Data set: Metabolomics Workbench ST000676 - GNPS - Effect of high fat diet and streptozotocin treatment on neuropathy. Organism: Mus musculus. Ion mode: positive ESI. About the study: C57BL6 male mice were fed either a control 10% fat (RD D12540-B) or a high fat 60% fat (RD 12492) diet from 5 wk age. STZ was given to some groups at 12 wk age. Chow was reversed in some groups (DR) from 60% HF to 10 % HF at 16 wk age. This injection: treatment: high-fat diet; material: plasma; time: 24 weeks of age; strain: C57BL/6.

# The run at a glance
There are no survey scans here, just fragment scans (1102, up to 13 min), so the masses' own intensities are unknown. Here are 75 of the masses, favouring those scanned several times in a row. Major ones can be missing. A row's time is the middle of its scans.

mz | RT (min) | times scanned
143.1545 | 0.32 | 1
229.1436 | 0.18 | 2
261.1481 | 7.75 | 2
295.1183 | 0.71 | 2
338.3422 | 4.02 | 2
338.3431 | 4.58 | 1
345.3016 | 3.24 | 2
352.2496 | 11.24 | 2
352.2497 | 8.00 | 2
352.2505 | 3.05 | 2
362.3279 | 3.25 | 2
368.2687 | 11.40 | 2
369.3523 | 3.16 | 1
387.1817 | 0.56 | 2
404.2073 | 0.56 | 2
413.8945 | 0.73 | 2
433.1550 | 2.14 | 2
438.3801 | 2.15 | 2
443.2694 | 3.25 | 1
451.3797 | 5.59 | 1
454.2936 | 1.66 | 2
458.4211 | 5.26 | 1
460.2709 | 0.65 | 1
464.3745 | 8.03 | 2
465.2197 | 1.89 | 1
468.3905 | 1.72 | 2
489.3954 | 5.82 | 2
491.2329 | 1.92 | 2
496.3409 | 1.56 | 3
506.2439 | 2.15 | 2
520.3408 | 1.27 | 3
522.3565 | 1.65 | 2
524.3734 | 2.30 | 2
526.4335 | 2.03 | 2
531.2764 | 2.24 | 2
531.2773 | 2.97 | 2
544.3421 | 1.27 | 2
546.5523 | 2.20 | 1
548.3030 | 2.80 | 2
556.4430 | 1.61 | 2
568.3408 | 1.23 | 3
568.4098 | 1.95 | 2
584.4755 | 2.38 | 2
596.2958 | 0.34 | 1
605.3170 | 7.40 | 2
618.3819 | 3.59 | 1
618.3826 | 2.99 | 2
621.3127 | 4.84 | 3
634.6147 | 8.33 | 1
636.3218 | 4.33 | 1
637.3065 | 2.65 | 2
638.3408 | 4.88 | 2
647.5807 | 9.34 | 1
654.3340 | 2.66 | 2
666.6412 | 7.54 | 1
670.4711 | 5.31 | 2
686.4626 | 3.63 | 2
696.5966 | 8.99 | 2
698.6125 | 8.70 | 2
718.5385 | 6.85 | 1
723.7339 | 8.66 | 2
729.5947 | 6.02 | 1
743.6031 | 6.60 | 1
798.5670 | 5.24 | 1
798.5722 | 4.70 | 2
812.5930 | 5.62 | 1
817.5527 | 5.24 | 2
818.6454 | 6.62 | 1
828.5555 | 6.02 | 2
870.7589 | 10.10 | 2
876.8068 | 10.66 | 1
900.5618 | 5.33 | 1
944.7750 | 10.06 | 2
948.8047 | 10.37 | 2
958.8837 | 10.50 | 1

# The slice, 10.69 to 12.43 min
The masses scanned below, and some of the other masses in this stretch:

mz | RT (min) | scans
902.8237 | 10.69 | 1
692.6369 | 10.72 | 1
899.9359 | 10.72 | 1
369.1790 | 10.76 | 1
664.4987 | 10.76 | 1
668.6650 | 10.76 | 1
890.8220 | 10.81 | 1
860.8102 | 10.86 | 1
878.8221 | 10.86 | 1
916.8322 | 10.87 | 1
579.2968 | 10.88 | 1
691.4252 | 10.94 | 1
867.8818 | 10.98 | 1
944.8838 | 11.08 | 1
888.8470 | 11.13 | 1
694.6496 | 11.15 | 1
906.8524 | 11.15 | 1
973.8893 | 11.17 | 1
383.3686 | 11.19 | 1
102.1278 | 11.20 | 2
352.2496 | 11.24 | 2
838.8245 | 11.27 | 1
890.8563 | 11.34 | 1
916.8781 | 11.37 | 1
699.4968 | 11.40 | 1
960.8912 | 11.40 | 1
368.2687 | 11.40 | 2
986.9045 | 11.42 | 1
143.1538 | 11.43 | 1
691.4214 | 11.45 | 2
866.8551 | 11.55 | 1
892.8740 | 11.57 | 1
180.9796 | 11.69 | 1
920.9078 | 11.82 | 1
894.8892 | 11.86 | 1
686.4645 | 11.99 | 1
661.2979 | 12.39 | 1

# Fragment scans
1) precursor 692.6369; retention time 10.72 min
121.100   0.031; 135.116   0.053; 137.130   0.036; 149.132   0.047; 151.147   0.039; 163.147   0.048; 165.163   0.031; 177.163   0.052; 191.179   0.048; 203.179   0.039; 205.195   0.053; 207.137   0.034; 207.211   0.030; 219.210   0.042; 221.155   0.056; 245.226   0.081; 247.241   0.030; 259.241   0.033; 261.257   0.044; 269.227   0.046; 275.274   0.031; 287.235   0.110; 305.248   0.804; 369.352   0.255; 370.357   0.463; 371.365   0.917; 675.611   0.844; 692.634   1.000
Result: Ion C47H82NO2+, likely [M+NH4]+ of C47H78O2; structure open. Likely class: Steroids and steroid derivatives.
Structure candidates for C47H78O2 [M+NH4]+, most likely first:
- 0.44 CCCCCC=CCC=CCC=CCC=CCCCC(=O)OC1CCC2(C)C(CCC3C2CCC2(C)C(C(C)CCCC(C)C)CCC32)C1
- 0.04 CCCCCC=CCC=CCC=CCC=CCCCC(=O)OC1CCCC2CCC3C4CCC(C(C)CCCC(C)C)C4(C)CCC3C21C
- 0.04 CCCCCC=CCC=CCC=CCC=CCCCC(=O)OCC(C)CCCC(C)C1CCC2C3CCC4CCCCC4(C)C3CCC12C
- 0.48 none of these
Fragment ions:
- 692.634 = C47H82NO2+ (precursor)
- 675.611 = C47H79O2+
- 371.365 = C27H47+
- 369.352 = C27H45+
- 305.248 = C20H33O2+
- 287.235 = C20H31O+
- 269.227 = C20H29+
- 261.257 = C19H33+
- 245.226 = C18H29+
- 221.155 = C14H21O2+
- 219.210 = C16H27+
- 205.195 = C15H25+
- 203.179 = C15H23+
- 191.179 = C14H23+
- 177.163 = C13H21+
- 163.147 = C12H19+
- 151.147 = C11H19+
- 149.132 = C11H17+
- 135.116 = C10H15+

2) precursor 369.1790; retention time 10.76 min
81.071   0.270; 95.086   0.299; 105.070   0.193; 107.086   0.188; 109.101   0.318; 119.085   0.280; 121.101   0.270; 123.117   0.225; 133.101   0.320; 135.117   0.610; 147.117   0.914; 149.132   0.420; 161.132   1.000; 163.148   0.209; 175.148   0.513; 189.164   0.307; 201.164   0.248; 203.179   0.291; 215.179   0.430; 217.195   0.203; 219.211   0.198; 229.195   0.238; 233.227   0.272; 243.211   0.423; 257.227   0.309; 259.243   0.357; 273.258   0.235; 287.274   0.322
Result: Tentative composition C19H26N2NaO4+. The call may need more than this one scan.
Fragment ions:
- 229.195 = C17H25+
- 217.195 = C16H25+
- 215.179 = C16H23+
- 203.179 = C15H23+
- 201.164 = C15H21+
- 189.164 = C14H21+
- 175.148 = C13H19+
- 163.148 = C12H19+
- 161.132 = C12H17+
- 149.132 = C11H17+
- 147.117 = C11H15+
- 135.117 = C10H15+
- 133.101 = C10H13+
- 123.117 = C9H15+
- 121.101 = C9H13+
- 119.085 = C9H11+
- 109.101 = C8H13+
- 107.086 = C8H11+
- 105.070 = C8H9+
- 95.086 = C7H11+
- 81.071 = C6H9+

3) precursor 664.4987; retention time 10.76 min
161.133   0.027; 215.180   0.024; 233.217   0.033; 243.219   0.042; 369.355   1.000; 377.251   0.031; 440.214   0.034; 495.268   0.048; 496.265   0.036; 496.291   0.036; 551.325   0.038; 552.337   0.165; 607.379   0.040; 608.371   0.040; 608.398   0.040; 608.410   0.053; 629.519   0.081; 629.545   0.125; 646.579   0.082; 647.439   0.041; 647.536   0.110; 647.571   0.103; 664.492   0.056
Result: Tentative composition C39H70NO5S+.
Fragment ions:
- 664.492 = C39H70NO5S+ (precursor)
- 369.355 = C24H49S+

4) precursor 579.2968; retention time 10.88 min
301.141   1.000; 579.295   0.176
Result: Tentative composition C32H44NaO8+. This scan alone may not settle the call.

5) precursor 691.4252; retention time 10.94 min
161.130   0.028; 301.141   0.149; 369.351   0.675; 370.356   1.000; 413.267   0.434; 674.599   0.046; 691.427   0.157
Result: Tentative composition C40H60NaO8+.
Structure candidates for C40H60O8 [M+Na]+, most likely first:
- 0.19 CCC(C)C(=O)c1c(O)c(CC=C(C)C)c(O)c(C(CCCCC(C)C)c2c(O)c(CC=C(C)C)c(O)c(C(O)C(C)CC)c2O)c1O (in silico)
- 0.81 none of these

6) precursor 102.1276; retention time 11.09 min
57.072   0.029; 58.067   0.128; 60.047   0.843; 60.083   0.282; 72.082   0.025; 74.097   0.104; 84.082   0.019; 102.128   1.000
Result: Tentative composition C6H16N+. Possibly formed in the source.

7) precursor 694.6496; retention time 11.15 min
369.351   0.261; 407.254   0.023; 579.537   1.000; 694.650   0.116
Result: Tentative composition C47H84NO2+. Likely class: Steroids and steroid derivatives.
Fragment ions:
- 694.650 = C47H84NO2+ (precursor)
- 369.351 = C27H45+

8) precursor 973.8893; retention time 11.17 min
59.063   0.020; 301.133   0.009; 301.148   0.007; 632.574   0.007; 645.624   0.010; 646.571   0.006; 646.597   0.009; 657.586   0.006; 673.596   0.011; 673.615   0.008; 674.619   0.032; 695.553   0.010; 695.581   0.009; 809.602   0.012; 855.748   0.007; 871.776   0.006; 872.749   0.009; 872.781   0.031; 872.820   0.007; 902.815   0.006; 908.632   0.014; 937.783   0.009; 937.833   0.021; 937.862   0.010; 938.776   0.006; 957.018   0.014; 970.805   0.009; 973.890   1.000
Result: Tentative composition C61H117N2O6+. This ion alone may not settle the call.

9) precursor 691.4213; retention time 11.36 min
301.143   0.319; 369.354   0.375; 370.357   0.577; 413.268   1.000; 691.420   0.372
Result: Tentative composition C40H60NaO8+.
Fragment ions:
- 691.420 = C40H60NaO8+ (precursor)
- 369.354 = C27H45+

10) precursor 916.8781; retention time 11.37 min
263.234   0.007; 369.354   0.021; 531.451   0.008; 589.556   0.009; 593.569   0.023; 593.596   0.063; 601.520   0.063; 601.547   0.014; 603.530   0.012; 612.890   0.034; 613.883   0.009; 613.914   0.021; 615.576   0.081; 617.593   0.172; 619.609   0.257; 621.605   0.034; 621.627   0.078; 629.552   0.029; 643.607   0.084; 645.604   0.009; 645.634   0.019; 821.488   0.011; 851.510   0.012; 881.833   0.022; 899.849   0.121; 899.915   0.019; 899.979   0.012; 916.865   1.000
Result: Tentative composition C59H114NO5+. This scan alone may not settle the call.

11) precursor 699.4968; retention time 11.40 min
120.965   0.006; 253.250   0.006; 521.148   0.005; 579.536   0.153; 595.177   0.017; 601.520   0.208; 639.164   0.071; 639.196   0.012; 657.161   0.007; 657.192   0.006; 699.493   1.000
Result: Ion C37H73NaO8P+, likely [M+Na]+ of C37H73O8P; structure open. Likely class: Glycerophospholipids.
Fragment ions:
- 699.493 = C37H73NaO8P+ (precursor)
- 601.520 = C37H70NaO4+
- 579.536 = C35H72NaO4+

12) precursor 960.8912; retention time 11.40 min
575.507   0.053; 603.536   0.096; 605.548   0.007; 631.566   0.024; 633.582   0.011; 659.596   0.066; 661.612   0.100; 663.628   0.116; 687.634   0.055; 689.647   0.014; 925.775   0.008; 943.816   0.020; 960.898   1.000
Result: Tentative composition C61H118NO6+.
Fragment ions:
- 960.898 = C61H118NO6+ (precursor)
- 689.647 = C45H85O4+
- 687.634 = C45H83O4+
- 663.628 = C43H83O4+
- 661.612 = C43H81O4+
- 659.596 = C43H79O4+
- 633.582 = C41H77O4+
- 631.566 = C41H75O4+
- 605.548 = C39H73O4+
- 603.536 = C39H71O4+
- 575.507 = C37H67O4+

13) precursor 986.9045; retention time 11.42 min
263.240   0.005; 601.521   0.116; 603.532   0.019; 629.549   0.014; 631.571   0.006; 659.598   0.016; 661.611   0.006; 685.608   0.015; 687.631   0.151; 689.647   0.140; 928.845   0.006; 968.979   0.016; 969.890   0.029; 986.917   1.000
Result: Tentative composition C63H120NO6+.
Fragment ions:
- 986.917 = C63H120NO6+ (precursor)
- 969.890 = C63H117O6+
- 689.647 = C45H85O4+
- 687.631 = C45H83O4+
- 685.608 = C45H81O4+
- 659.598 = C43H79O4+
- 629.549 = C41H73O4+
- 603.532 = C39H71O4+
- 601.521 = C39H69O4+

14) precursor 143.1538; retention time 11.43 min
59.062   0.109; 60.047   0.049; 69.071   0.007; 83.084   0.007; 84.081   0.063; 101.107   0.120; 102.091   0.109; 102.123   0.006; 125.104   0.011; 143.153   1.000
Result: Ion C8H19N2+, likely [M+H]+ of C8H18N2; structure open.

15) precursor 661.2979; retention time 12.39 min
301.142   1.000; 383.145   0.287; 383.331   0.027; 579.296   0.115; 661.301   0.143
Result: Candidate ion formulas, none certain: C31H50O13P+ 0.10.

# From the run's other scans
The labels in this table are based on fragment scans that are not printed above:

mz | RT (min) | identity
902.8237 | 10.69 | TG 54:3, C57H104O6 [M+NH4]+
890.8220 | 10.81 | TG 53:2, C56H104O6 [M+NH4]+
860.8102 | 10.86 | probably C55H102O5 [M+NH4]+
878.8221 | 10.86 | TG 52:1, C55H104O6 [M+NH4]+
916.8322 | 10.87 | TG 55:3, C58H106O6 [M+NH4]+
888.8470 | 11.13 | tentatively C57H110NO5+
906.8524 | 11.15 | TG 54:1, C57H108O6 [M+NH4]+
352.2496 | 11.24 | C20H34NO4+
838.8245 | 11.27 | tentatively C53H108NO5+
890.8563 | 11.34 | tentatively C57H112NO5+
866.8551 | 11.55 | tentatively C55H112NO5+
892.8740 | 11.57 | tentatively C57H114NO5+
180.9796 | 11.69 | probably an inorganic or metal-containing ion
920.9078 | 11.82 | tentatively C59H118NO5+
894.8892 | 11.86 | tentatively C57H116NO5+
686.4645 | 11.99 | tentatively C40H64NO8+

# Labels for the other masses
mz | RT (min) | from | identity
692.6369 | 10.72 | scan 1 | probably C47H78O2 [M+NH4]+
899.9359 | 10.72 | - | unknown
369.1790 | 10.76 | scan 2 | tentatively C19H26N2NaO4+
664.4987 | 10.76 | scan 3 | tentatively C39H70NO5S+
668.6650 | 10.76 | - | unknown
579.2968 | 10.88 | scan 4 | tentatively C32H44NaO8+
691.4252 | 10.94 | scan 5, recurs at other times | tentatively C40H60NaO8+ (perhaps background, or a peak's tail)
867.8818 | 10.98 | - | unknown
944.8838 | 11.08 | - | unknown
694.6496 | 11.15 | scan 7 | tentatively C47H84NO2+
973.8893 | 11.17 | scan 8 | tentatively C61H117N2O6+
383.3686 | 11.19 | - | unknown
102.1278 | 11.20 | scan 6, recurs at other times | tentatively C6H16N+ (perhaps background, or a peak's tail)
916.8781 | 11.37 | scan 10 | tentatively C59H114NO5+
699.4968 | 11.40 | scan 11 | probably C37H73O8P [M+Na]+
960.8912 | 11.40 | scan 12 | tentatively C61H118NO6+
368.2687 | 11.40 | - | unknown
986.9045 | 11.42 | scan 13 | tentatively C63H120NO6+
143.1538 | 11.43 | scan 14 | probably C8H18N2 [M+H]+
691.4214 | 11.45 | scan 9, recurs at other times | tentatively C40H60NaO8+ (perhaps background, or a peak's tail)
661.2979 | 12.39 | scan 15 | unknown